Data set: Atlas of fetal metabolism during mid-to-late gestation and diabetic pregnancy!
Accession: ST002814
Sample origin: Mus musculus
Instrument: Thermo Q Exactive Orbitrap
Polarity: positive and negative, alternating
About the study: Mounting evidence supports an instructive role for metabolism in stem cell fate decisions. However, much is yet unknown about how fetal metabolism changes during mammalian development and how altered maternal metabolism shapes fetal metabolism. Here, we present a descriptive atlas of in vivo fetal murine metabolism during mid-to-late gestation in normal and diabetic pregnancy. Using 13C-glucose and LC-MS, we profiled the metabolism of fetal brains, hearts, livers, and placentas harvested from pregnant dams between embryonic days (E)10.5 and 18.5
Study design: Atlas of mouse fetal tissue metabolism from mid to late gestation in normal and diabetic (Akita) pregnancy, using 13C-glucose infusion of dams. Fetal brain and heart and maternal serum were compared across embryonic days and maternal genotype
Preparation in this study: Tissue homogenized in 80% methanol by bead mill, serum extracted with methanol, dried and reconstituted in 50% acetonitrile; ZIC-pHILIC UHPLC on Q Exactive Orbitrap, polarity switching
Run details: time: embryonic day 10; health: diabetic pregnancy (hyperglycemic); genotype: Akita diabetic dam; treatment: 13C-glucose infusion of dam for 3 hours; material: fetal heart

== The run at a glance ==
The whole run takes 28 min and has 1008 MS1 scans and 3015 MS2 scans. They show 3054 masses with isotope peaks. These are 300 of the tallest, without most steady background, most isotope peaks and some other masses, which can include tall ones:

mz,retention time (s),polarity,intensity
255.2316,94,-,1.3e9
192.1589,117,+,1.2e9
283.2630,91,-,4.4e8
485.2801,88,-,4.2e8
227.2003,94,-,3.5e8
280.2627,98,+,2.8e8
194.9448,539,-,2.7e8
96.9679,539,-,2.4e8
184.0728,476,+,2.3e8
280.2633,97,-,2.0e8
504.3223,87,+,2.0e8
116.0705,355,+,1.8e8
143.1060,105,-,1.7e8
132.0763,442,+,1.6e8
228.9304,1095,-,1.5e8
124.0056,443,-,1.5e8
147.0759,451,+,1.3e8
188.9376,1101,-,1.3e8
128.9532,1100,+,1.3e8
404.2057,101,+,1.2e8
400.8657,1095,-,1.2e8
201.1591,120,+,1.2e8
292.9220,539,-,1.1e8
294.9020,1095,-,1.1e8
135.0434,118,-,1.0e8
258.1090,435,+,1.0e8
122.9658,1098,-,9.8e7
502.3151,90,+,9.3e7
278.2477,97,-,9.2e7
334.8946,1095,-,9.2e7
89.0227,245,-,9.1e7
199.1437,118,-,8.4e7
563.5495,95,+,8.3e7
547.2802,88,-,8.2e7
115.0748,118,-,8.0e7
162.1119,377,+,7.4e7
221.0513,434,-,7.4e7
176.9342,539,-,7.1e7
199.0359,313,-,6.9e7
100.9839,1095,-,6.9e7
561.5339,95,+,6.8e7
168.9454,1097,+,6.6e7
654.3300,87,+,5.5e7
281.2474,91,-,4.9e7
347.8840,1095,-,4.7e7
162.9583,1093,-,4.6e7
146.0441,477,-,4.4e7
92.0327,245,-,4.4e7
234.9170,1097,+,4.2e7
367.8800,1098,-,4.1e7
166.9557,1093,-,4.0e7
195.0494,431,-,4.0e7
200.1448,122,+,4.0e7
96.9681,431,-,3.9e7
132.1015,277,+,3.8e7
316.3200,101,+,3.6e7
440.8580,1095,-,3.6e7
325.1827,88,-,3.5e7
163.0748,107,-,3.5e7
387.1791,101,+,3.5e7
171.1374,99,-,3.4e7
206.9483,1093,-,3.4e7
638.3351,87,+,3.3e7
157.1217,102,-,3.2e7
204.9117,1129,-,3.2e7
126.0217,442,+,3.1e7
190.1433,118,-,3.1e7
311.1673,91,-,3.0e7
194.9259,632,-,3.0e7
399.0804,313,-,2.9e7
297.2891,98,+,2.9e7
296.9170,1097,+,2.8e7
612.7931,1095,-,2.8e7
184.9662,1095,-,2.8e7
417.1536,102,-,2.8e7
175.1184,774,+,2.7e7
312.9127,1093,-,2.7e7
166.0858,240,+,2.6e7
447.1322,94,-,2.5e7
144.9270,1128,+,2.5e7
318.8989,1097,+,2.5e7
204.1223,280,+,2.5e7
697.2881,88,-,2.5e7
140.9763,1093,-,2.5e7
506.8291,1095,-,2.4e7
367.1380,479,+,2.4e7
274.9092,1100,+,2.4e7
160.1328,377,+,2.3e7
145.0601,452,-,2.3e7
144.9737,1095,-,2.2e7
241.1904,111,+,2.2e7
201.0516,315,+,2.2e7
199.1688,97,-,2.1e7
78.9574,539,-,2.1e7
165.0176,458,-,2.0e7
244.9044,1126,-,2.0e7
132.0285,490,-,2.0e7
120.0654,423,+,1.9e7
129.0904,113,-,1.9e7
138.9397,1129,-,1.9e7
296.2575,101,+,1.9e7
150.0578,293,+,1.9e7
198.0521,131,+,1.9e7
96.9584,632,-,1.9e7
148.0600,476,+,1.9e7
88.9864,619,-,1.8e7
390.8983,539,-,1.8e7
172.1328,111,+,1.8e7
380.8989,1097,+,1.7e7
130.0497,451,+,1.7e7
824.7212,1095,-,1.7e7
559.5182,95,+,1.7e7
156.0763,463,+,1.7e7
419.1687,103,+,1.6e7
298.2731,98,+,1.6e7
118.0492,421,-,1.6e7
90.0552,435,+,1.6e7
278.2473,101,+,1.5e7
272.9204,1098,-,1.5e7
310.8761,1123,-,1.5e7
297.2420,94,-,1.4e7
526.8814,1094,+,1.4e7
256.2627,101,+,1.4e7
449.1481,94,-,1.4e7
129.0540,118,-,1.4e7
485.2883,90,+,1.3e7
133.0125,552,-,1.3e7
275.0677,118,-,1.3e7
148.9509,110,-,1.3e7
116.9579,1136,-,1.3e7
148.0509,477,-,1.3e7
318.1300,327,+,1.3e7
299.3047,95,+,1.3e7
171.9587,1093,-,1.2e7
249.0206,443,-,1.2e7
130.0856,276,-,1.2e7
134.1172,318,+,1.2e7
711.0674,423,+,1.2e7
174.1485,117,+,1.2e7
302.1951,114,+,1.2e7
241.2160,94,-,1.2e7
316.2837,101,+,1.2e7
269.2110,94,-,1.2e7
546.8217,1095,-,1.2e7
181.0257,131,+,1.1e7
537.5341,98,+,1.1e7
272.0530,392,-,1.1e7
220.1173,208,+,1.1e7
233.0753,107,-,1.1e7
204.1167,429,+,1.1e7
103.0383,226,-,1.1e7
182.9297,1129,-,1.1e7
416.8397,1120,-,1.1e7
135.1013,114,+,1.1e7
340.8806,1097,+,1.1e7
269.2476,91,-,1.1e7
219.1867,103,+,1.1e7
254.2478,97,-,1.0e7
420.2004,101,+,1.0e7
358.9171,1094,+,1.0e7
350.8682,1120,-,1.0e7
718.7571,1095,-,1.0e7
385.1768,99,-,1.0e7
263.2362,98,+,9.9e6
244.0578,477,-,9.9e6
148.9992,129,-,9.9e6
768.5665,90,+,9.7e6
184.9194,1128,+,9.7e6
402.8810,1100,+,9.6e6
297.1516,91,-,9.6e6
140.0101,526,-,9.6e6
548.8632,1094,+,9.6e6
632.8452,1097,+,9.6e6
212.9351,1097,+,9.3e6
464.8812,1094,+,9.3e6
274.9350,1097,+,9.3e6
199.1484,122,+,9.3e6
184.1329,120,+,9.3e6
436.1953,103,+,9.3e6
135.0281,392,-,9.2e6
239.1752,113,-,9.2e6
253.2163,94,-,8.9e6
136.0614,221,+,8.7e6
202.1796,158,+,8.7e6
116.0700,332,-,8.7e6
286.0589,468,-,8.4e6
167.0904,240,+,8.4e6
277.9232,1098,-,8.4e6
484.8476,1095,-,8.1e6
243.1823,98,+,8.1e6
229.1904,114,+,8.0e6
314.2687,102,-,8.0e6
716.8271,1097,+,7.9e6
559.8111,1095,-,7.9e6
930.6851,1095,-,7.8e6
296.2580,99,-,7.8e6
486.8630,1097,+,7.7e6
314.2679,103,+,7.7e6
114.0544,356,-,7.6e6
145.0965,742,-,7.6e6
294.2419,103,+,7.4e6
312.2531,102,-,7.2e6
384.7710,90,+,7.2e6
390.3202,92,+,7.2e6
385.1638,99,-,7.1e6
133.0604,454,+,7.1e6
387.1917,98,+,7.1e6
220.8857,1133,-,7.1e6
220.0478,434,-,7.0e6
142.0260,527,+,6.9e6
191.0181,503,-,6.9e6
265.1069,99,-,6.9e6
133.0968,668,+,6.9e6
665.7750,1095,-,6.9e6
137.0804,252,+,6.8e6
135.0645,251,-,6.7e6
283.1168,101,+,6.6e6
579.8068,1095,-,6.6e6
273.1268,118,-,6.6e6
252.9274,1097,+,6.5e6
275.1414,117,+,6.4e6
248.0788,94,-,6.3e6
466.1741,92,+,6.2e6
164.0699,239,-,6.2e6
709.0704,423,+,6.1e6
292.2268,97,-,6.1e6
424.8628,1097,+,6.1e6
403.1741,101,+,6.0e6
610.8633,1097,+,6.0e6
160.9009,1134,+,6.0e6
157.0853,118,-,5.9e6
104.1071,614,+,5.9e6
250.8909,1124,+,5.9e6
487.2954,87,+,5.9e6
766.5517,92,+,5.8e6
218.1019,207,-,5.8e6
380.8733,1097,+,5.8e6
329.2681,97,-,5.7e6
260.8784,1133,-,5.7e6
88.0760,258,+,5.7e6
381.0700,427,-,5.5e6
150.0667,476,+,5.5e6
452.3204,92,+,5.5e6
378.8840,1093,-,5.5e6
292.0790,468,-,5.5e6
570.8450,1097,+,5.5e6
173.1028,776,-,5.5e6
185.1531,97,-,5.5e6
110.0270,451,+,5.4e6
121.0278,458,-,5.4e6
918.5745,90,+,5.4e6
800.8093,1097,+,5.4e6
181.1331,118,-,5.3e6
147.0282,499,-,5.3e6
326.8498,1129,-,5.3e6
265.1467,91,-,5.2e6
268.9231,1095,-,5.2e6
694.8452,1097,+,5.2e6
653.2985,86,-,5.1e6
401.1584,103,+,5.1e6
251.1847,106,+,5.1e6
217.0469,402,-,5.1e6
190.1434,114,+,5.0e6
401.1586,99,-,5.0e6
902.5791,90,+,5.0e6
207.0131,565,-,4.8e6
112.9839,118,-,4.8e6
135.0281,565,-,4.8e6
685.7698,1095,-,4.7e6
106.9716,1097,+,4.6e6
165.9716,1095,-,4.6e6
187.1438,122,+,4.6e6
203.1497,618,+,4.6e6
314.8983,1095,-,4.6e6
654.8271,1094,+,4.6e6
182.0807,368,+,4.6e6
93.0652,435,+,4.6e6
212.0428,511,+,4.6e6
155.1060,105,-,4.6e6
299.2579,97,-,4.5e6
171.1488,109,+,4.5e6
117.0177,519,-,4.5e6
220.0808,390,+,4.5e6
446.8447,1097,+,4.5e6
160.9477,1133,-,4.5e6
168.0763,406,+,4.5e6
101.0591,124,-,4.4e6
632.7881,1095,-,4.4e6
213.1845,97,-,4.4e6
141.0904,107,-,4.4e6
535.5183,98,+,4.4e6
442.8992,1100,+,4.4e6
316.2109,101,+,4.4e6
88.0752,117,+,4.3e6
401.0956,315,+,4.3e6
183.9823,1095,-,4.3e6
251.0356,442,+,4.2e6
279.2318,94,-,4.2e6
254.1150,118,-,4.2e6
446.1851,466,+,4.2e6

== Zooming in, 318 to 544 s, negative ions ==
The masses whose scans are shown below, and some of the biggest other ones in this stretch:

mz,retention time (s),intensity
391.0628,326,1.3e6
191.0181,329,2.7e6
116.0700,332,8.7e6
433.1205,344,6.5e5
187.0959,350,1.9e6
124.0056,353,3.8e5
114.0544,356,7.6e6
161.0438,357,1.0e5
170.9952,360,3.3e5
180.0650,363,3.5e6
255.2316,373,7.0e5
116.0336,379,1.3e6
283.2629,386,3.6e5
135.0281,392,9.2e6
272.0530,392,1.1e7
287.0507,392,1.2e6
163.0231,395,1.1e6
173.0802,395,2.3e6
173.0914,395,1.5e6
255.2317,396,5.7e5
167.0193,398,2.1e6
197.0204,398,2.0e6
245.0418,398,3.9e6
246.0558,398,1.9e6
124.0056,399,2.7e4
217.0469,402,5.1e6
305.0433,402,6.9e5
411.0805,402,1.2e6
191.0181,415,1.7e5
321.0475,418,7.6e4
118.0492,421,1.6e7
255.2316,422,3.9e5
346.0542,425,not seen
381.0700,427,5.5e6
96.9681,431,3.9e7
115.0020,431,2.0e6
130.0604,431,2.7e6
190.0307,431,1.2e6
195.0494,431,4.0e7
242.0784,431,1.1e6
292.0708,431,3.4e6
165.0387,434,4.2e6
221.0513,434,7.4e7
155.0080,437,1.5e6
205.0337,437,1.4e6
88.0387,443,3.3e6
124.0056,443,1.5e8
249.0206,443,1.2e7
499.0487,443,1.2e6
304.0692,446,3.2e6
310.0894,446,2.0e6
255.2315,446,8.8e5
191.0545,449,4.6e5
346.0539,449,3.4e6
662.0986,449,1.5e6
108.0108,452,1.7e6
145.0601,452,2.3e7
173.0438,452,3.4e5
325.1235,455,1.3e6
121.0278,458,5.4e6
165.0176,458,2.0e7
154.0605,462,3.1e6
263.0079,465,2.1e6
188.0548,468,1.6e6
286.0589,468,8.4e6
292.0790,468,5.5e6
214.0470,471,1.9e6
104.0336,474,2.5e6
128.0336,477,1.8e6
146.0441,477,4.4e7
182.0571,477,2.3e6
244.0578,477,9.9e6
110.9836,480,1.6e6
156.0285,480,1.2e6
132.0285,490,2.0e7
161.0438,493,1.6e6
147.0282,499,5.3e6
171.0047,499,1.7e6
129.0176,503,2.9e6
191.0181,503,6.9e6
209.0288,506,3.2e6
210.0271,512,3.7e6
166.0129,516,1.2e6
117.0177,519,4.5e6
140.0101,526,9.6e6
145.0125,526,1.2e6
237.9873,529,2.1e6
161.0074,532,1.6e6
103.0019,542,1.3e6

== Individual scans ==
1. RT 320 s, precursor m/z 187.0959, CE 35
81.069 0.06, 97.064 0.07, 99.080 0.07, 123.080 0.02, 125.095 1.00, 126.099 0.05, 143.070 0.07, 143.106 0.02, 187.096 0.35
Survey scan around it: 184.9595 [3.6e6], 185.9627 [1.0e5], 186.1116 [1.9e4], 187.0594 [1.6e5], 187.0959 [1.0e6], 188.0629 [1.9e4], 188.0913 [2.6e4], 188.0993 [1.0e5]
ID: Composition C9H15O4-; not identified further. This scan alone may not settle the call. Much of the strong signal is not assigned to this ion.

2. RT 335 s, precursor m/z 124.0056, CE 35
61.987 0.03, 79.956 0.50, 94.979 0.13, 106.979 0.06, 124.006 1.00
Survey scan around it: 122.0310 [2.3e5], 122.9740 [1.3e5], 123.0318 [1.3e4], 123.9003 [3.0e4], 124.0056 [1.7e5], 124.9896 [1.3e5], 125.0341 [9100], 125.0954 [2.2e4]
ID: Reads as inorganic or metal-containing ion.

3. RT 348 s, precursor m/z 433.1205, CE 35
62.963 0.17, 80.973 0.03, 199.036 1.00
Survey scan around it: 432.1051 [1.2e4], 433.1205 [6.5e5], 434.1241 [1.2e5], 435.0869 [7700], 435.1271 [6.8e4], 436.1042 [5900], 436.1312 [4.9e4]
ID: Tentative formulas, best first: C15H21N4O11-, score 0.30.

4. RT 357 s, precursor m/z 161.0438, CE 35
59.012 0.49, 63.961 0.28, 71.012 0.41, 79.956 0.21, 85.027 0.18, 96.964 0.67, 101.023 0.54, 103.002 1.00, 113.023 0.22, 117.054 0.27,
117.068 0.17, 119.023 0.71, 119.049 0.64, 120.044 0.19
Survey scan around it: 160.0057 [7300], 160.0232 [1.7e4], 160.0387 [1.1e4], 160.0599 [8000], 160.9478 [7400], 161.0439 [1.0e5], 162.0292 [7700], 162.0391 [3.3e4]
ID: Mass differences fit CO2 to 117.054, C2H4O2 to 101.023.

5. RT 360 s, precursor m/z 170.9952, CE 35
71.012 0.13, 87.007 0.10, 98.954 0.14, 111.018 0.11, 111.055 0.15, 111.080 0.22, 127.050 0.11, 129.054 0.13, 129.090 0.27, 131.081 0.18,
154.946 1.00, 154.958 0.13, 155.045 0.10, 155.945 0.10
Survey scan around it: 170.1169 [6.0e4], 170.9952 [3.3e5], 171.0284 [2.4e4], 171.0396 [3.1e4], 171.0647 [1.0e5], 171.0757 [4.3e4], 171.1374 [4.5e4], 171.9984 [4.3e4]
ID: Reads as inorganic or metal-containing ion. This scan alone may not settle the call.

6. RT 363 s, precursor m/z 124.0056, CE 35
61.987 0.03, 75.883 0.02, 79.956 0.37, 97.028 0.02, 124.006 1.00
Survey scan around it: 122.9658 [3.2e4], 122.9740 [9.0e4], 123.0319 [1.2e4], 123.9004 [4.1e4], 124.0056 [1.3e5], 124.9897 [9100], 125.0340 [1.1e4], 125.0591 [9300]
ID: Reads as inorganic or metal-containing ion.

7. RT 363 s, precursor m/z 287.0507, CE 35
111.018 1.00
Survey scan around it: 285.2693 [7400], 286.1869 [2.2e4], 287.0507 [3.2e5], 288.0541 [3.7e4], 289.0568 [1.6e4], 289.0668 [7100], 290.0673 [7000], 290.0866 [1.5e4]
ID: Best ion formula, uncertain: C10H11N2O8-.
Ranked candidates for C10H12N2O8 [M-H]-:
- 0.42 Orotidine, O=C(O)c1cc(=O)[nH]c(=O)n1C1OC(CO)C(O)C1O
- 0.58 not listed

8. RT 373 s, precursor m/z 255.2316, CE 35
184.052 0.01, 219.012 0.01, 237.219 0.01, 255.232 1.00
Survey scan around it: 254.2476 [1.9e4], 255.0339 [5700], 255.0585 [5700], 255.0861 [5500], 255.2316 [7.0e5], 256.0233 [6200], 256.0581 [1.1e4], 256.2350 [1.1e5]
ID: Best ion formula, uncertain: C16H31O2-.

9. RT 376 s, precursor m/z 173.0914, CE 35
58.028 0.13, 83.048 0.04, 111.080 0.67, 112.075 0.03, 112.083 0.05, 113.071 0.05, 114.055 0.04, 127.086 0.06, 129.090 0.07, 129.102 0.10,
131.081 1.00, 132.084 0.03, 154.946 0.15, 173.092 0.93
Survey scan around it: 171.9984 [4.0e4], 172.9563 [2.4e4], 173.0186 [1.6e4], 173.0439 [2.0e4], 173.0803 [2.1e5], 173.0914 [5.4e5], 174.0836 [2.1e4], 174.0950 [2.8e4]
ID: Mass differences fit C2H2O to 131.081, CO2 to 129.102.

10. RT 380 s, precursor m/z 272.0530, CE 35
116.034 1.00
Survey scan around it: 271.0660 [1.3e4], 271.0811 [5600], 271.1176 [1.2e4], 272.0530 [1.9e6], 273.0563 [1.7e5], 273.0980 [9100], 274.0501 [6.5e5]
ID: Best ion formula, uncertain: C8H15ClNO7-.

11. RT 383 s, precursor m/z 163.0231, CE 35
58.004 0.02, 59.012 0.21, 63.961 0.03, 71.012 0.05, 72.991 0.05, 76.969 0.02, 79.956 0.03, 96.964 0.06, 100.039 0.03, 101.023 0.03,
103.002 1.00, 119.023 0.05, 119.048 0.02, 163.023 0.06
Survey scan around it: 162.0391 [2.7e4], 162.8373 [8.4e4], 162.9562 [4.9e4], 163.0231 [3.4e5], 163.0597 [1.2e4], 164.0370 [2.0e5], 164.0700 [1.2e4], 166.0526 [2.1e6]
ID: Composition C5H7O6-; not identified further. Much of the strong signal is not assigned to this ion.

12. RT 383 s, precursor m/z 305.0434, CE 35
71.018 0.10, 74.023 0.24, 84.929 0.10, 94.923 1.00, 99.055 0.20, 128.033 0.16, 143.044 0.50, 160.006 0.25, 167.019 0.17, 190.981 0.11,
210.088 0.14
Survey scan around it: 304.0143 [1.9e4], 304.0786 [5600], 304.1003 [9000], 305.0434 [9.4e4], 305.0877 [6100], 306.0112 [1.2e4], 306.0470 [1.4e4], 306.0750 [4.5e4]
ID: Best ion formula, uncertain: C10H13N2O7S-. This scan alone may not settle the call. Much of the strong signal is not assigned to this ion.

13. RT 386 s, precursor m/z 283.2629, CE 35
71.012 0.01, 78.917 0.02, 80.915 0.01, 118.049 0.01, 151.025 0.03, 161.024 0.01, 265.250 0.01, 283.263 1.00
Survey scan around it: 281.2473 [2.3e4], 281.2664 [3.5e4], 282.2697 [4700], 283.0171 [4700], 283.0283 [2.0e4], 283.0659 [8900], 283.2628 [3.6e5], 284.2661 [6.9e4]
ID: Best ion formula, uncertain: C18H35O2-.

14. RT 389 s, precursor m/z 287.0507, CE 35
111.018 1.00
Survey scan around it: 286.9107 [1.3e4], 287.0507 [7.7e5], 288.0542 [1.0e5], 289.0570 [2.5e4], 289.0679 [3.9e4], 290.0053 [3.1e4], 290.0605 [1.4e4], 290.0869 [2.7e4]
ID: Best ion formula, uncertain: C10H11N2O8-.
Ranked candidates for C10H12N2O8 [M-H]-:
- 0.16 Orotidine, O=C(O)c1cc(=O)[nH]c(=O)n1C1OC(CO)C(O)C1O
- 0.84 not listed

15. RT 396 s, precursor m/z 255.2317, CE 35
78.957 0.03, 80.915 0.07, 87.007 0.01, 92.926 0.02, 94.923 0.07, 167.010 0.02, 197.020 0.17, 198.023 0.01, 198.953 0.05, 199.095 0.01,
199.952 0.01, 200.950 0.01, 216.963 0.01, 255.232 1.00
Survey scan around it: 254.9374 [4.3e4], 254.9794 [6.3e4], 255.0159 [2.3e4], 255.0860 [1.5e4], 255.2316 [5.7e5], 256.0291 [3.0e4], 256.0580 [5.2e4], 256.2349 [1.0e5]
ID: Ion C16H31O2-, likely [M-H]- of C16H32O2; structure open.

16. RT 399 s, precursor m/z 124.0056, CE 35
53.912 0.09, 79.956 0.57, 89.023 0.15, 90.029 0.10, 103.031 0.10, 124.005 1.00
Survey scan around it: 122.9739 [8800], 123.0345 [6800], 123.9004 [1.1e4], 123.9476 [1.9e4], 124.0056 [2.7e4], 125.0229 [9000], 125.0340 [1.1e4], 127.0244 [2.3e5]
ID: Reads as inorganic or metal-containing ion. This scan alone may not settle the call. The spectrum may be mixed.

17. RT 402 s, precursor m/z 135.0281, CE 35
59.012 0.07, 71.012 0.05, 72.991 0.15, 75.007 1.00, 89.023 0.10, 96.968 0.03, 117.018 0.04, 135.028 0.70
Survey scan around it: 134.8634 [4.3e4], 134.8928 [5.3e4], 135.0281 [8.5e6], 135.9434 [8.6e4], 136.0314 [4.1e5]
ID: Mass differences fit CH2O2 to 89.023, C2H4O2 to 75.007.

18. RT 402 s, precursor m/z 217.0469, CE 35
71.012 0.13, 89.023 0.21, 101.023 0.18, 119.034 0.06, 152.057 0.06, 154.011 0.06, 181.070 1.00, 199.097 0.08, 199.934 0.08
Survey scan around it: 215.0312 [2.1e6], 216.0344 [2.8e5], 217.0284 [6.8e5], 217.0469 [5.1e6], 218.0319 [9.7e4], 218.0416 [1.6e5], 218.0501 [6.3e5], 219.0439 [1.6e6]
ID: Best ion formula, uncertain: C6H14ClO6-. This scan alone may not settle the call.

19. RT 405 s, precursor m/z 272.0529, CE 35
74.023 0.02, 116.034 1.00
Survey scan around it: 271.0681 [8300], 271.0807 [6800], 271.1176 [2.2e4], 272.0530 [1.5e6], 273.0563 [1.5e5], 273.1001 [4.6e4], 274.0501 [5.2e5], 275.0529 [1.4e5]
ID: Best ion formula, uncertain: C8H15ClNO7-.

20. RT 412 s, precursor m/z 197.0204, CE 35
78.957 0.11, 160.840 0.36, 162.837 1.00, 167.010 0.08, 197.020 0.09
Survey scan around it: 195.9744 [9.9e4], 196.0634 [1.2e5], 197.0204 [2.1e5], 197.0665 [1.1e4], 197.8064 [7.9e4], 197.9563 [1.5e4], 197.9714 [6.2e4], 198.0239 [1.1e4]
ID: Reads as inorganic or metal-containing ion.

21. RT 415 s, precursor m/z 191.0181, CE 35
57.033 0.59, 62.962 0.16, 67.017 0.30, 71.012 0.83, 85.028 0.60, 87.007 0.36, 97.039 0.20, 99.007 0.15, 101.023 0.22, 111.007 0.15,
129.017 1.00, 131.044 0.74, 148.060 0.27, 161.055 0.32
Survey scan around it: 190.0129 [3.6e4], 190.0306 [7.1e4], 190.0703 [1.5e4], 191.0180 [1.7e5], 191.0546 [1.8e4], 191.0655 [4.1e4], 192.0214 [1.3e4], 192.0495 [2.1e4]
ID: Composition C6H7O7-; not identified further. Much of the strong signal is not assigned to this ion.

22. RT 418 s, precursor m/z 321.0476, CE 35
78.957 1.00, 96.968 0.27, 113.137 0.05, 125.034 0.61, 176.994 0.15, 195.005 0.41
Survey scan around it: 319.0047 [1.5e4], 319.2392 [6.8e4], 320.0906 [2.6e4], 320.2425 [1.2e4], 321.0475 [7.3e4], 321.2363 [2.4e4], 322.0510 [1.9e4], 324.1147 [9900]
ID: Composition C10H14N2O8P-; not identified further. Much of the strong signal is not assigned to this ion.

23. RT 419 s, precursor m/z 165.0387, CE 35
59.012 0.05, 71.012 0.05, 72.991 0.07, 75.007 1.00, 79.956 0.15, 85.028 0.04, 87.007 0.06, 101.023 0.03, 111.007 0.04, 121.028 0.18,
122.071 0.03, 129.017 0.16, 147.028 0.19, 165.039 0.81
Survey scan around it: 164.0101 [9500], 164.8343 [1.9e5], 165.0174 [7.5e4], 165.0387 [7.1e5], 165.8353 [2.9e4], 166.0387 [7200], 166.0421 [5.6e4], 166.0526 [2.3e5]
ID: Mass differences fit H2O to 147.028, 2 H2O to 129.017.

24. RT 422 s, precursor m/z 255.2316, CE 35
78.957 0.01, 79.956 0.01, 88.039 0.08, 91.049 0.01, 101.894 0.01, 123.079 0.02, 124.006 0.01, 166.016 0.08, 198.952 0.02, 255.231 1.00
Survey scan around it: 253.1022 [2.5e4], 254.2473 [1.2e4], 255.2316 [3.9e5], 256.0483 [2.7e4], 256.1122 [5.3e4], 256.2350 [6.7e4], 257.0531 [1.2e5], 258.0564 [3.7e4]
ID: Composition C16H31O2-; not identified further. This scan alone may not settle the call.

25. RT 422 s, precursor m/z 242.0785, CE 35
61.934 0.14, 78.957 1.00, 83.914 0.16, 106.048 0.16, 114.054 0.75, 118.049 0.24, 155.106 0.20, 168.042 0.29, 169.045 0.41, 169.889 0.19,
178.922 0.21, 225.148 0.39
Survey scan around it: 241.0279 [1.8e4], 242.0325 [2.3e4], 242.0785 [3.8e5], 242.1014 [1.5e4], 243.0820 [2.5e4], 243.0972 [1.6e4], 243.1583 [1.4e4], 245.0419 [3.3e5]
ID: Composition C7H17NO6P-; not identified further. This scan alone may not settle the call. Much of the strong signal is not assigned to this ion.

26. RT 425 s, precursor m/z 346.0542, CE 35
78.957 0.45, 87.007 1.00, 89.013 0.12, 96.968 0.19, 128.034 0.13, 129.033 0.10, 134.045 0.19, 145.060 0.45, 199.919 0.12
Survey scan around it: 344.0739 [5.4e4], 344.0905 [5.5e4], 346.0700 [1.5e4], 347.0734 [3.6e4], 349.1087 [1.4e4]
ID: Likely adenosine 5'-monophosphate, Nc1ncnc2c1ncn2C1OC(COP(=O)(O)O)C(O)C1O or a close isomer (C10H14N5O7P, [M-H]-).
Peak assignments:
- 134.045 = C4H8NO4-
Ranked candidates for C10H14N5O7P [M-H]-:
- 0.33 adenosine 5'-monophosphate, Nc1ncnc2c1ncn2C1OC(COP(=O)(O)O)C(O)C1O
- 0.05 2'-Deoxyguanosine 5'-monophosphate, Nc1nc(O)c2ncn(C3CC(O)C(COP(=O)(O)O)O3)c2n1
- 0.04 7-(5-O-phosphono-ribofuranosyl)-7H-purin-2-amine, N=c1nc2ncn(C3OC(COP(=O)(O)O)C(O)C3O)c2c[nH]1
- 0.58 not listed

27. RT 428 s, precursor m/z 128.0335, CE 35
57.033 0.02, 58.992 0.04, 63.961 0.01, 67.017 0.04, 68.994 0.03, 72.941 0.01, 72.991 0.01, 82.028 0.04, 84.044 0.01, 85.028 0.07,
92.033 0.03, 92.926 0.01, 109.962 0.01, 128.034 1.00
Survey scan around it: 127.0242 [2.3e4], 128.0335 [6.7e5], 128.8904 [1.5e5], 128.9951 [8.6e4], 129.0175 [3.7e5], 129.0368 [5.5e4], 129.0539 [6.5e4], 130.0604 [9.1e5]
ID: Mass differences fit HNCO to 85.028, CO2 to 84.044, CH2O2 to 82.028.

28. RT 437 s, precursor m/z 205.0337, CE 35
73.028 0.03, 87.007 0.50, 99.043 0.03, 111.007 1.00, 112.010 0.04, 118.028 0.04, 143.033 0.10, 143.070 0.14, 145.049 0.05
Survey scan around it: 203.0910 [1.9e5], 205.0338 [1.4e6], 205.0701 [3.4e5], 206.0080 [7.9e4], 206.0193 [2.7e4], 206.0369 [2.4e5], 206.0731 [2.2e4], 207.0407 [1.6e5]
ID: Best ion formula, uncertain: C7H9O7-. The call may need more than this one scan. Much of the strong signal is not assigned to this ion.

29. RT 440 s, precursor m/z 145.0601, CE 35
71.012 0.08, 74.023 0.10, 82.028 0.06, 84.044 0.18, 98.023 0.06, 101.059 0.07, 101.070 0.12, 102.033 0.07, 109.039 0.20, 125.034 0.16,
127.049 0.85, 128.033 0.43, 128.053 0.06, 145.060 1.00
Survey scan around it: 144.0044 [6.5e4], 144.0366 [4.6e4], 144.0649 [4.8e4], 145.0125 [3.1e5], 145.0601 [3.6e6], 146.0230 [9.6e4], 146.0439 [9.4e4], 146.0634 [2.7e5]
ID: Mass differences fit NH3 to 128.033, H2O to 127.049, 2 H2O to 109.039, CO2 to 101.070.

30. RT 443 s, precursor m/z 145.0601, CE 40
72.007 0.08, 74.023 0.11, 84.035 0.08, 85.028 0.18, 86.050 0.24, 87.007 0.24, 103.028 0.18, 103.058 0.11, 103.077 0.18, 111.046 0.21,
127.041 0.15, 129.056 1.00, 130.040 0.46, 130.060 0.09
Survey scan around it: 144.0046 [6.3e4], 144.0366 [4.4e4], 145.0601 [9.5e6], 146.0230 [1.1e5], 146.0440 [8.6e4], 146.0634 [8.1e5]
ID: No annotation.

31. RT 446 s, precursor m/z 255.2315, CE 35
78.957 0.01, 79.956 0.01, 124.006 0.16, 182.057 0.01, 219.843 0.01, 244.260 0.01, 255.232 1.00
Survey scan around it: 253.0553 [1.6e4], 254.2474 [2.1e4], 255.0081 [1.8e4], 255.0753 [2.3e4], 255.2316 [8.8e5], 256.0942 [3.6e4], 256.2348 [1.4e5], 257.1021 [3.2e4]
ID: Ion C16H31O2-, likely [M-H]- of C16H32O2; structure open.

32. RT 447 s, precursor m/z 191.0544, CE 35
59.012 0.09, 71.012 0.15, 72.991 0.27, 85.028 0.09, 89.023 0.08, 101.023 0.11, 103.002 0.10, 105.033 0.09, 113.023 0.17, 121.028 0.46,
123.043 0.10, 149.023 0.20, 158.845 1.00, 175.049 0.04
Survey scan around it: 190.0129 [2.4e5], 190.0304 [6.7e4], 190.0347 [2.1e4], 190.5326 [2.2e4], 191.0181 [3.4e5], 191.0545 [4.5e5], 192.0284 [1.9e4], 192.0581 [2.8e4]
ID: Best ion formula, uncertain: C7H11O6-. Much of the strong signal is not assigned to this ion.

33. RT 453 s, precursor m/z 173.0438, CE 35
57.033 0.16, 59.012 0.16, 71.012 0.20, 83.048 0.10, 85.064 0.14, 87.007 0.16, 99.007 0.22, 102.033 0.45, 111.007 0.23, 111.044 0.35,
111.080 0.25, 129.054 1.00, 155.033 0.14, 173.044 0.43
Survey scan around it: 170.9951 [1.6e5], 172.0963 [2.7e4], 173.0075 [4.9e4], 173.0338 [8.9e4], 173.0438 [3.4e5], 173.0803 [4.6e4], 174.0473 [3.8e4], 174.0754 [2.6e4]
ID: Mass differences fit H2O to 155.033, CO2 to 129.054.

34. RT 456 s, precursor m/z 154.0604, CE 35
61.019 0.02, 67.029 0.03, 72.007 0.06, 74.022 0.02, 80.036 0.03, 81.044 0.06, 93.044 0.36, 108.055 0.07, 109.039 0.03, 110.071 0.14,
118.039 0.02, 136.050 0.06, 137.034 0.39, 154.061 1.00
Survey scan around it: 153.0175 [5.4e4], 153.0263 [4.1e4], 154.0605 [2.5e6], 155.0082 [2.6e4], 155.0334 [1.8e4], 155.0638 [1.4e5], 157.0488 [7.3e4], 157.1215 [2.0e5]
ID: Mass differences fit NH3 to 137.034, H2O to 136.050, CO2 to 110.071, CH2O2 to 108.055.

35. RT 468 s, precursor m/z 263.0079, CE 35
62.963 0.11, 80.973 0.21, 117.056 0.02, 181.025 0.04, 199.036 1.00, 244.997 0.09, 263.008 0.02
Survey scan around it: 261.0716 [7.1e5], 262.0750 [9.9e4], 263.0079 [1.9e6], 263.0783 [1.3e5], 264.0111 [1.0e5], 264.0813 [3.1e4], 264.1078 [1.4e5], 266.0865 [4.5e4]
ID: Tentative formulas, best first: C14H6ClF2O-, score 0.08.

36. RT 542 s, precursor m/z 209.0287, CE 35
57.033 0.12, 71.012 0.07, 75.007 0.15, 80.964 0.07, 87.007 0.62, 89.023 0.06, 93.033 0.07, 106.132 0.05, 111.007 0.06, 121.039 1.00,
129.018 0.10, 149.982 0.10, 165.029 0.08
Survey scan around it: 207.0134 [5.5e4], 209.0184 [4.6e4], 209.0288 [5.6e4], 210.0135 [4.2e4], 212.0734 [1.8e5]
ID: Best ion formula, uncertain: C6H9O8-. This ion alone may not settle the call. Much of the strong signal is not assigned to this ion.

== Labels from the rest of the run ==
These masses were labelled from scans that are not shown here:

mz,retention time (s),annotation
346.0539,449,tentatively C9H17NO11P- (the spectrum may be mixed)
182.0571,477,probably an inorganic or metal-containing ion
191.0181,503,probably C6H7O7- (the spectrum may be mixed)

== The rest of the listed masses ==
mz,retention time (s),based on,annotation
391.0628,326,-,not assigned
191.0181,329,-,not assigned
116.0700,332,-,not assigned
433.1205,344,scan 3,not assigned
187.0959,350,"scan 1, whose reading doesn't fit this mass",not assigned
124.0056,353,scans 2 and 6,probably an inorganic or metal-containing ion
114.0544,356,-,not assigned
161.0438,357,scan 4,not assigned
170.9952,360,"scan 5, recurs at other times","probably an inorganic or metal-containing ion (perhaps background, or a peak's tail)"
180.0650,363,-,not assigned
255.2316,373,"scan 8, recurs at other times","tentatively C16H31O2- (perhaps background, or a peak's tail)"
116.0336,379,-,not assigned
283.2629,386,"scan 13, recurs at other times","tentatively C18H35O2- (perhaps background, or a peak's tail)"
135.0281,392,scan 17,not assigned
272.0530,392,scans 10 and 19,tentatively C8H15ClNO7-
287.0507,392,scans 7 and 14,tentatively C10H11N2O8-
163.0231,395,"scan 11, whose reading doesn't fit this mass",not assigned
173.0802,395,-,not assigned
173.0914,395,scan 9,not assigned
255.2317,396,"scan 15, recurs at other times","probably C16H32O2 [M-H]- (perhaps background, or a peak's tail)"
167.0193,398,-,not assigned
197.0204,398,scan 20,probably an inorganic or metal-containing ion
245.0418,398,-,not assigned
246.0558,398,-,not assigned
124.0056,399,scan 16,probably an inorganic or metal-containing ion
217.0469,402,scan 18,tentatively C6H14ClO6-
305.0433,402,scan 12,tentatively C10H13N2O7S- (the spectrum may be mixed)
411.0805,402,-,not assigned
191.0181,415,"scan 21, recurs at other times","probably C6H7O7- (the spectrum may be mixed) (perhaps background, or a peak's tail)"
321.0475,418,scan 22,probably C10H14N2O8P- (the spectrum may be mixed)
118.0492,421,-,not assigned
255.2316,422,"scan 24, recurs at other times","probably C16H31O2- (perhaps background, or a peak's tail)"
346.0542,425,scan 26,"likely adenosine 5'-monophosphate or an isomer, C10H14N5O7P [M-H]- (not in the survey scan, so doubtful)"
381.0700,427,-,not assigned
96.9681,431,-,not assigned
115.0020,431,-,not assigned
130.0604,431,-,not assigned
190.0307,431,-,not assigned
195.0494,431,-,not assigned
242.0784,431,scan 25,probably C7H17NO6P- (the spectrum may be mixed)
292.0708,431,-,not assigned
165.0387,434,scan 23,not assigned
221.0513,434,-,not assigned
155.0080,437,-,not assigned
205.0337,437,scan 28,tentatively C7H9O7- (the spectrum may be mixed)
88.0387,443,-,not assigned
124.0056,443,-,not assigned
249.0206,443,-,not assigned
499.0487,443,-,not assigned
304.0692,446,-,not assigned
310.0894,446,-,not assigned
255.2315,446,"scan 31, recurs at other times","probably C16H32O2 [M-H]- (perhaps background, or a peak's tail)"
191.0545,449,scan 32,tentatively C7H11O6- (the spectrum may be mixed)
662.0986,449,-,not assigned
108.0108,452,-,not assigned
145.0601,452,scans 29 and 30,not assigned
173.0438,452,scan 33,not assigned
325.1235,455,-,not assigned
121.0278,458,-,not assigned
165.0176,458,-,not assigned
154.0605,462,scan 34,not assigned
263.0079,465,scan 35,not assigned
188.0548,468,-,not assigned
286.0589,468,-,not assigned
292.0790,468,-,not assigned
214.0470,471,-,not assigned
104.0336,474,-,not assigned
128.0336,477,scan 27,not assigned
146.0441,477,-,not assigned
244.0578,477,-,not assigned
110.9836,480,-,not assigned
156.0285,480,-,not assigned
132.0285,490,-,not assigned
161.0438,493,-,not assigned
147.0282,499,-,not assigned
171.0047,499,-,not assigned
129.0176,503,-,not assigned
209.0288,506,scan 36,tentatively C6H9O8- (the spectrum may be mixed)
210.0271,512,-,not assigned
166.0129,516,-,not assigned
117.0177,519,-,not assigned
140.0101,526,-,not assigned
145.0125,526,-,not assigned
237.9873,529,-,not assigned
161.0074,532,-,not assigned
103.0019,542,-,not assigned